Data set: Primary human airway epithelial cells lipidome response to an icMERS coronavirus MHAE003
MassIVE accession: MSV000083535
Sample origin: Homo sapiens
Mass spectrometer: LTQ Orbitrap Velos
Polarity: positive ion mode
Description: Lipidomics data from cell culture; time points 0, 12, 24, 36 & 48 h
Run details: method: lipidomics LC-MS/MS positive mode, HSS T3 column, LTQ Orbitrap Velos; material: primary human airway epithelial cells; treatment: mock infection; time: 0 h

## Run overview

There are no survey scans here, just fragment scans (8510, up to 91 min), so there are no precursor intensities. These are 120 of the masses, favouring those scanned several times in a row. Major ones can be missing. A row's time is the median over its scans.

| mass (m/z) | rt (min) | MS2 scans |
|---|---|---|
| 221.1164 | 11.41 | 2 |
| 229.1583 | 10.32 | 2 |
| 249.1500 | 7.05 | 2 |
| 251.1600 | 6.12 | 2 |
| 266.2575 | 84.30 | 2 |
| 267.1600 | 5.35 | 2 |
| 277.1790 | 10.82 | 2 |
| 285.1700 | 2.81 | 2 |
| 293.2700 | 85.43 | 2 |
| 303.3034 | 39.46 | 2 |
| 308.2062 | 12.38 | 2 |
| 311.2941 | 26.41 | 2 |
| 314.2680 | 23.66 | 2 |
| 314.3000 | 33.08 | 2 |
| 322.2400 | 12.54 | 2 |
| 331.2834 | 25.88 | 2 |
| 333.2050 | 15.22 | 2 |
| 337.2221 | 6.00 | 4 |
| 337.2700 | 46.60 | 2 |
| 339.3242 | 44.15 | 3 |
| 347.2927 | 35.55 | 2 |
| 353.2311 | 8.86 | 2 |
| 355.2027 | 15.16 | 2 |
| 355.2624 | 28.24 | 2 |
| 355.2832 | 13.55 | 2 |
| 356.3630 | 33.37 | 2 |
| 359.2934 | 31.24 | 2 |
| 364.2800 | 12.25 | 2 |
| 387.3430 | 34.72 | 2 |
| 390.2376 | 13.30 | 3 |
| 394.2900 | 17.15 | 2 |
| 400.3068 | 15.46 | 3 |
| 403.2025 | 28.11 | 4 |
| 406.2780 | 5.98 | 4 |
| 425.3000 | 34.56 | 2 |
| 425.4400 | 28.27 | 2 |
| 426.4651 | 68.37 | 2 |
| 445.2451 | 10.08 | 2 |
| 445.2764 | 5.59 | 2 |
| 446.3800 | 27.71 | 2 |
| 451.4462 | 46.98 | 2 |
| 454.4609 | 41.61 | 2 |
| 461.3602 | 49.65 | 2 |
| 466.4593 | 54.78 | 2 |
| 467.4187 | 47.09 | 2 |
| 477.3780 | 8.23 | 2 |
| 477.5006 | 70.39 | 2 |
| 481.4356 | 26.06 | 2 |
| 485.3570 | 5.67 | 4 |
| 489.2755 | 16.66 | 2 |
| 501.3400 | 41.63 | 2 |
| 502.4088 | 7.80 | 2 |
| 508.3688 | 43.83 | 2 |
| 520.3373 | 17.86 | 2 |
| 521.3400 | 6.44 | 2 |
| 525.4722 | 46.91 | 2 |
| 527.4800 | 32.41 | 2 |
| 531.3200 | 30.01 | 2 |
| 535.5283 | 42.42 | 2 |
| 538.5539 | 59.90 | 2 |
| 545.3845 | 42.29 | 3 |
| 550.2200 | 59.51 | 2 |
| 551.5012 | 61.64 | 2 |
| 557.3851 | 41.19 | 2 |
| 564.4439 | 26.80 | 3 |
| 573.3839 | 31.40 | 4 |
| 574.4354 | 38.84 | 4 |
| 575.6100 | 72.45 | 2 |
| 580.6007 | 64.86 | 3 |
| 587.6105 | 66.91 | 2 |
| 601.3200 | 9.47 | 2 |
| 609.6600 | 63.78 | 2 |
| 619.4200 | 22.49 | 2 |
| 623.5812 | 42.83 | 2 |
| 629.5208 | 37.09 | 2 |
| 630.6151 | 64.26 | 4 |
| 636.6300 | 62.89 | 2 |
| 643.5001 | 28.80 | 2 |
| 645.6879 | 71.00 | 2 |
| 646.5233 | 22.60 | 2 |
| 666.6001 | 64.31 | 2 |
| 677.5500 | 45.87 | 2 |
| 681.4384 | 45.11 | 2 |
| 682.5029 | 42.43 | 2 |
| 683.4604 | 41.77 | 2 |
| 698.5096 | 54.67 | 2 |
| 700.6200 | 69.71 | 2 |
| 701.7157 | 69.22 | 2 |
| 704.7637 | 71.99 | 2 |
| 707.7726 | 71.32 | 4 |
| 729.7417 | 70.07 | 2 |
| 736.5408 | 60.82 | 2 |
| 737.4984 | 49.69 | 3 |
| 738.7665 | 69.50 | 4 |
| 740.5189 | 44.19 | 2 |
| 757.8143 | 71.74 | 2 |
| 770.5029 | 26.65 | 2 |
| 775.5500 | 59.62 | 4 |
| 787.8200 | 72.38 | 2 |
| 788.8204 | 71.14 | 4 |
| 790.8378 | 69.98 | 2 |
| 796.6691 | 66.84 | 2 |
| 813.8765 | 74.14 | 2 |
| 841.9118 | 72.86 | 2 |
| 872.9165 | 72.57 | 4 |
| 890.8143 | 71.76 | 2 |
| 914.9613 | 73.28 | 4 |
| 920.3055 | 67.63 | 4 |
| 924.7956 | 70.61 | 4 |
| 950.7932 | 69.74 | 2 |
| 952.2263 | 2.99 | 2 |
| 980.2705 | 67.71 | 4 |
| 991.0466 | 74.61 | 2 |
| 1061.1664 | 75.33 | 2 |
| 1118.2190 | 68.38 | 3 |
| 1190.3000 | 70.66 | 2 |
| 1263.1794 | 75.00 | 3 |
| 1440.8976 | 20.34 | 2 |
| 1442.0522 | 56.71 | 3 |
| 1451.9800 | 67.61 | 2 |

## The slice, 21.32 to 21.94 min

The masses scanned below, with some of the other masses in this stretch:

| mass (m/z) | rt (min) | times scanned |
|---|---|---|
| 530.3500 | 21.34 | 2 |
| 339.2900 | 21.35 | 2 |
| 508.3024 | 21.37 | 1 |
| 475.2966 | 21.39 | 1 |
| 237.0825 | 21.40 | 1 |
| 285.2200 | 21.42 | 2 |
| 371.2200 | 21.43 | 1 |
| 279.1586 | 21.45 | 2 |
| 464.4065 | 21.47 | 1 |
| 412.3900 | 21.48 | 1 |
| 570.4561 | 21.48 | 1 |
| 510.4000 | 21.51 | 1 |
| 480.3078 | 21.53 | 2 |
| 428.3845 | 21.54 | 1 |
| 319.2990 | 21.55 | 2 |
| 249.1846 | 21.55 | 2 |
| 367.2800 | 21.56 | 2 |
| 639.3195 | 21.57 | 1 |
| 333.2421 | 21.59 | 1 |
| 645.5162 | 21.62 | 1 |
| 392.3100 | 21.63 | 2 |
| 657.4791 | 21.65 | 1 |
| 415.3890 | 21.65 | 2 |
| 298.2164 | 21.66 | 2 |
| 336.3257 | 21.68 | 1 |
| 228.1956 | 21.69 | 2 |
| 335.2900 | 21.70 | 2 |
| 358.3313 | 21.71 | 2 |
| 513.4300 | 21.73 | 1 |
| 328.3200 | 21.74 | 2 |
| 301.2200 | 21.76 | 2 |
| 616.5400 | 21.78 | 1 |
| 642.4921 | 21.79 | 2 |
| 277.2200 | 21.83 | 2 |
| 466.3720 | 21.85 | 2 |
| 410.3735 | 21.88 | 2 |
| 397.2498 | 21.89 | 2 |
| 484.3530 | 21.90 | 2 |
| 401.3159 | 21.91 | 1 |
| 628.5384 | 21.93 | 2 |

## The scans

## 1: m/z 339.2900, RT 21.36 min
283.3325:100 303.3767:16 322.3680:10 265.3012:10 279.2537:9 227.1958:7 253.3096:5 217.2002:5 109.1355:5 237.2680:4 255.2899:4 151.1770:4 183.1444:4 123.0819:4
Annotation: The ion is C21H39O3+. This scan alone may not settle the call. Some main peaks are unassigned, so the spectrum may be mixed.

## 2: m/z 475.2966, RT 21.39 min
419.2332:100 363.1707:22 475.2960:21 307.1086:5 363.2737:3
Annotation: [M+H]+ of C28H43O4P; best candidate, uncertain: bis(2,4-ditert-butylphenyl) hydrogen phosphate, CC(C)(C)c1ccc(OP(=O)(O)Oc2ccc(C(C)(C)C)cc2C(C)(C)C)c(C(C)(C)C)c1. Confidence 0.65.
Possible structures for C28H43O4P [M+H]+ (probability): bis(2,4-ditert-butylphenyl) hydrogen phosphate, CC(C)(C)c1ccc(OP(=O)(O)Oc2ccc(C(C)(C)C)cc2C(C)(C)C)c(C(C)(C)C)c1 (65%); not listed (35%)
Assigned peaks: 475.2960 C28H44O4P+ precursor; 419.2332 C24H36O4P+; 363.1707 C20H28O4P+; 307.1086 C16H20O4P+

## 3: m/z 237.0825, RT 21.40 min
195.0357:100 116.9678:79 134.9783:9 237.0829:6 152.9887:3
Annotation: Reads as inorganic or metal-containing ion. Confidence 0.93.

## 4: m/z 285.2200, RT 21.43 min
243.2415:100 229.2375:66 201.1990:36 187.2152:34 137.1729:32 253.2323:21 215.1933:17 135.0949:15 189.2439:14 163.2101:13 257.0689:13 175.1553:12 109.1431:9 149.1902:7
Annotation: The ion is C20H29O+. This scan alone may not settle the call. Some main peaks are unassigned, so the spectrum may be mixed.

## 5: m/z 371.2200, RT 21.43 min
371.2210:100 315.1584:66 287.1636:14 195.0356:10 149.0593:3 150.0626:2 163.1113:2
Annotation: Best ion formula, uncertain: C23H31O4+. Confidence 0.57.
Assigned peaks: 371.2210 C23H31O4+ precursor; 315.1584 C19H23O4+; 287.1636 C18H23O3+; 149.0593 C9H9O2+

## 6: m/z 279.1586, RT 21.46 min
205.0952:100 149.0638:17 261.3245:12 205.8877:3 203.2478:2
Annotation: The ion is C16H23O4+. This scan alone may not settle the call. Some main peaks are unassigned, so the spectrum may be mixed.

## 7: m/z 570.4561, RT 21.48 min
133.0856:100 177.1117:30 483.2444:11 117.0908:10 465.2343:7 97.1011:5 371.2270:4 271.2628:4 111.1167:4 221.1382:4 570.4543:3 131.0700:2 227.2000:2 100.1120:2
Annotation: C29H64NO9+; most likely C29H60O9 as [M+NH4]+. No structure assigned. Confidence 0.88. Likely class: Organooxygen compounds.
Possible structures for C29H60O9 [M+NH4]+ (probability): CCCCCCCCCCCC(C)OCCOCCOCCOCCOCCOCCOCCOCCO (27%); CCCCCCCCCCCCCOCCOCCOCCOCCOCCOCCOCCOCCO (18%); not listed (55%)
Assigned peaks: 570.4543 C29H64NO9+ precursor; 371.2270 C16H35O9+; 271.2628 C17H35O2+; 177.1117 C8H17O4+; 133.0856 C6H13O3+; 117.0908 C6H13O2+; 97.1011 C7H13+

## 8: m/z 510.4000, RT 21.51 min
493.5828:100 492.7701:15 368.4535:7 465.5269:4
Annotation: Best ion formula, uncertain: C26H56NO8+. This scan alone may not settle the call. Some main peaks are unassigned, so the spectrum may be mixed.

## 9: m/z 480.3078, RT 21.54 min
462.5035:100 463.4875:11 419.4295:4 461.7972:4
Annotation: Best ion formula, uncertain: C23H47NO7P+. Some main peaks are unassigned, so the spectrum may be mixed.

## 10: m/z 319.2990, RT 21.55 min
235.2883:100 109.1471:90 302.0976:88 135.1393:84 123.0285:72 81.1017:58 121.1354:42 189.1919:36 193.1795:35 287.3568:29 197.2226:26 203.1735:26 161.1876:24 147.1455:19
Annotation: The ion is C22H39O+. This scan alone may not settle the call. Some main peaks are unassigned, so the spectrum may be mixed.

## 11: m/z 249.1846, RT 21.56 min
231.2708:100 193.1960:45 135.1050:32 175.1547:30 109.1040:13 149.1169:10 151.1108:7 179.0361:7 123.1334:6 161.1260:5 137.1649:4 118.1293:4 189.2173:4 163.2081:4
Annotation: The ion is C16H25O2+. This scan alone may not settle the call. Some main peaks are unassigned, so the spectrum may be mixed.

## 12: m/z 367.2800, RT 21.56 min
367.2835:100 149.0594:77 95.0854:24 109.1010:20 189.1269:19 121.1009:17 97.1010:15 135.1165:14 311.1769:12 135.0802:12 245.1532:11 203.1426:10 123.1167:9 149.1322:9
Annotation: Best ion formula, uncertain: C22H39O4+. Confidence 0.74.
Assigned peaks: 367.2835 C22H39O4+ precursor; 189.1269 C13H17O+; 149.1322 C11H17+; 149.0594 C9H9O2+; 135.1165 C10H15+; 135.0802 C9H11O+; 123.1167 C9H15+; 121.1009 C9H13+; 109.1010 C8H13+; 97.1010 C7H13+; 95.0854 C7H11+

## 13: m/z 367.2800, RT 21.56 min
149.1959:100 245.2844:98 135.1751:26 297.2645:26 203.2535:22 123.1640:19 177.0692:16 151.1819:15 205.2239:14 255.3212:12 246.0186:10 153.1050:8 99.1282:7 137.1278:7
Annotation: Best ion formula, uncertain: C22H39O4+. This scan alone may not settle the call. Some main peaks are unassigned, so the spectrum may be mixed.

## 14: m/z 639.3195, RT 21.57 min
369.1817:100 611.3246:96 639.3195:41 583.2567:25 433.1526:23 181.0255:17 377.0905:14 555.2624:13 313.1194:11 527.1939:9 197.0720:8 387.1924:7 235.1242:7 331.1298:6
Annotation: Precursor loses CO to 611.3246, C4H8 to 583.2567.

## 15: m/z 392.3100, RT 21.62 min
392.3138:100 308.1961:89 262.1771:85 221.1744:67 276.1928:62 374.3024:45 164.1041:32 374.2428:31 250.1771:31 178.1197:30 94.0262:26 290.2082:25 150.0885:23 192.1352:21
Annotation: No annotation.

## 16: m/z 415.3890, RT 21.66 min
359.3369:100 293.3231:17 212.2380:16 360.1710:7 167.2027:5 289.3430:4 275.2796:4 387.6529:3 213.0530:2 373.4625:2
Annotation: Candidate ion formulas, none certain: C24H51N2O3+ 0.21.

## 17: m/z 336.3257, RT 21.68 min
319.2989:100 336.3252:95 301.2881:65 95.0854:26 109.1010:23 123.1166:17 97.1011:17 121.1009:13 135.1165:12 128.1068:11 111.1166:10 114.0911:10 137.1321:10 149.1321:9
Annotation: The ion is C22H42NO+. Confidence 0.99.
Assigned peaks: 336.3252 C22H42NO+ precursor; 319.2989 C22H39O+; 301.2881 C22H37+; 149.1321 C11H17+; 137.1321 C10H17+; 135.1165 C10H15+; 128.1068 C7H14NO+; 123.1166 C9H15+; 121.1009 C9H13+; 114.0911 C6H12NO+; 111.1166 C8H15+; 109.1010 C8H13+; 97.1011 C7H13+; 95.0854 C7H11+

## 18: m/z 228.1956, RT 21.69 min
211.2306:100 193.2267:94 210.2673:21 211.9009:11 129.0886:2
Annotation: Best ion formula, uncertain: C13H26NO2+. Some main peaks are unassigned, so the spectrum may be mixed.

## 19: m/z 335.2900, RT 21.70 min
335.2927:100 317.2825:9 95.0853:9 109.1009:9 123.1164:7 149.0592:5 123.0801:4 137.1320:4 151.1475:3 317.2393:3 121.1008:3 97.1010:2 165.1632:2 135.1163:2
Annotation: Best ion formula, uncertain: C22H39O2+. Confidence 0.80.
Assigned peaks: 335.2927 C22H39O2+ precursor; 317.2825 C22H37O+; 165.1632 C12H21+; 151.1475 C11H19+; 137.1320 C10H17+; 135.1163 C10H15+; 123.1164 C9H15+; 123.0801 C8H11O+; 121.1008 C9H13+; 109.1009 C8H13+; 97.1010 C7H13+; 95.0853 C7H11+

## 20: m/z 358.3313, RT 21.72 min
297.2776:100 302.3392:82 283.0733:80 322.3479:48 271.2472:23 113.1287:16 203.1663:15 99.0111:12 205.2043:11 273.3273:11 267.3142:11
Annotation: Best ion formula, uncertain: C21H44NO3+.

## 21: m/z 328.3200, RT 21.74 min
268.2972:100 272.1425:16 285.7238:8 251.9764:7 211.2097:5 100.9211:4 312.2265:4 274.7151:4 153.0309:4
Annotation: Best ion formula, uncertain: C20H42NO2+. This scan alone may not settle the call.

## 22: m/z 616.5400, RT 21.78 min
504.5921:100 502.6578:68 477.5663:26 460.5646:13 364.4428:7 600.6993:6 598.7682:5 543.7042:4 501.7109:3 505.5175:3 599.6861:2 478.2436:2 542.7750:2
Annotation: Reads as inorganic or metal-containing ion. This scan alone may not settle the call. Confidence 0.78.

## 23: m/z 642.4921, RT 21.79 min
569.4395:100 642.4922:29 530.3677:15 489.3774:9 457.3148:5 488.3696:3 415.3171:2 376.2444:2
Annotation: Candidate ion formulas, none certain: C36H68NO8+ 0.48.

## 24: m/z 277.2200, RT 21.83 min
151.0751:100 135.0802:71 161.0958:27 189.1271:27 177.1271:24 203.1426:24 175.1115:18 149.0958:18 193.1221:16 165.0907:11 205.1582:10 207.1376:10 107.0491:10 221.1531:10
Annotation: Unassigned.

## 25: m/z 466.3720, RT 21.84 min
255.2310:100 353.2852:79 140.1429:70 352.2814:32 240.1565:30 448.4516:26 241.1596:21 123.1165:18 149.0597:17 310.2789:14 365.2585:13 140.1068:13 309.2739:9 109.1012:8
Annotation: Best ion formula, uncertain: C24H52NO7+. This spectrum alone may not be enough to confirm it. Confidence 0.72.
Assigned peaks: 352.2814 C21H38NO3+; 255.2310 C16H31O2+; 241.1596 C17H21O+; 149.0597 C9H9O2+; 123.1165 C9H15+; 109.1012 C8H13+

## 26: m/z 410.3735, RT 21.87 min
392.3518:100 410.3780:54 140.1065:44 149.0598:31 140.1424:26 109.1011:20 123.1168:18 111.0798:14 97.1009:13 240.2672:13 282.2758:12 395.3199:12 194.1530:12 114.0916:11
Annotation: By mass alone: 140.1424 C9H18N+, 123.1168 C9H15+, 114.0916 C6H12NO+, 109.1011 C8H13+, 97.1009 C7H13+.

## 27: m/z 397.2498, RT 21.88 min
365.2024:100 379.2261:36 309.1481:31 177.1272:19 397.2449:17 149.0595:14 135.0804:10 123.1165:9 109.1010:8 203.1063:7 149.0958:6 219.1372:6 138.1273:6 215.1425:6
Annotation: By mass alone: 138.1273 C9H16N+, 123.1165 C9H15+, 109.1010 C8H13+.

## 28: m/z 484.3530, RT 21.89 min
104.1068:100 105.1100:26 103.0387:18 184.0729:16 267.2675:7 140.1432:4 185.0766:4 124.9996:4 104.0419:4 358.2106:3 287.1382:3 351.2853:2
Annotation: By mass alone: 104.1068 C5H14NO+, 103.0387 C4H7O3+. Often a marker: 104.1068 (choline); isomers are possible. Candidate ion formulas, none certain: C27H51NO4P+ 0.09.

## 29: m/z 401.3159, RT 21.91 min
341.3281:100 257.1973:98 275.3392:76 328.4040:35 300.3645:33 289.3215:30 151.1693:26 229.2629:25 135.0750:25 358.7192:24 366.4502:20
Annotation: Best ion formula, uncertain: C25H41N2O2+. This scan alone may not settle the call. Some main peaks are unassigned, so the spectrum may be mixed.

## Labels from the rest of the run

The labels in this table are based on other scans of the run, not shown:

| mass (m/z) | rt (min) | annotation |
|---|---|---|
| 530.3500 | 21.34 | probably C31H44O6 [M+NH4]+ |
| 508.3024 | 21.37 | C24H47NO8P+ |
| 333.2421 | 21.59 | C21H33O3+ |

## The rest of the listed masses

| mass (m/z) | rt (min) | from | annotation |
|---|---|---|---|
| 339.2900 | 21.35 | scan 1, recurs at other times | probably C21H39O3+ (the spectrum may be mixed) (perhaps background, or a peak's tail) |
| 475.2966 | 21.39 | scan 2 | tentatively bis(2,4-ditert-butylphenyl) hydrogen phosphate, C28H43O4P [M+H]+, usually a lab contaminant |
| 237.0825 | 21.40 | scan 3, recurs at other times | probably an inorganic or metal-containing ion (perhaps background, or a peak's tail) |
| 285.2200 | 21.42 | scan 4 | probably C20H29O+ (the spectrum may be mixed) |
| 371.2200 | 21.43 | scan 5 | tentatively C23H31O4+ |
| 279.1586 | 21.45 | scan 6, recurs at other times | probably C16H23O4+ (the spectrum may be mixed) (perhaps background, or a peak's tail) |
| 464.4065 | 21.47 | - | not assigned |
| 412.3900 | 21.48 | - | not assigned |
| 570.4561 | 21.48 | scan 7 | probably C29H60O9 [M+NH4]+ |
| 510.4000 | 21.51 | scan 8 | tentatively C26H56NO8+ (the spectrum may be mixed) |
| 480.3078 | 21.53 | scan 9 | tentatively C23H47NO7P+ (the spectrum may be mixed) |
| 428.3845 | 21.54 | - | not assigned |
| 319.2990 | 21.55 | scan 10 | probably C22H39O+ (the spectrum may be mixed) |
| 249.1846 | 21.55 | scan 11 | probably C16H25O2+ (the spectrum may be mixed) |
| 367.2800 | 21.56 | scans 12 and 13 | tentatively C22H39O4+ |
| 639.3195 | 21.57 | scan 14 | not assigned |
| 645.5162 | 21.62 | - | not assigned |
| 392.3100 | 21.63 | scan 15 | not assigned |
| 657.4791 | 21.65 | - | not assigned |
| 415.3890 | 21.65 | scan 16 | not assigned |
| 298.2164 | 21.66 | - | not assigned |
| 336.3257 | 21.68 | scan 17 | C22H42NO+ |
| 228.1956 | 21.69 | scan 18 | tentatively C13H26NO2+ (the spectrum may be mixed) |
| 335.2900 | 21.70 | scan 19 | tentatively C22H39O2+ |
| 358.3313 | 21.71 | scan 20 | tentatively C21H44NO3+ |
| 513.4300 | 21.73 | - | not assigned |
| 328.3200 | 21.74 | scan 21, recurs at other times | tentatively C20H42NO2+ (perhaps background, or a peak's tail) |
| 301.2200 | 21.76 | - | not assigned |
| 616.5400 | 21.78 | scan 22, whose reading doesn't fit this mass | not assigned |
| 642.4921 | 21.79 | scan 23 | not assigned |
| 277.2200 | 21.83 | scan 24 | not assigned |
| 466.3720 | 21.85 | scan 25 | tentatively C24H52NO7+ |
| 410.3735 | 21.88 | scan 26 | not assigned |
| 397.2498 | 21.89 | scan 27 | not assigned |
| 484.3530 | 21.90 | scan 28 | not assigned |
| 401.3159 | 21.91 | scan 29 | tentatively C25H41N2O2+ (the spectrum may be mixed) |
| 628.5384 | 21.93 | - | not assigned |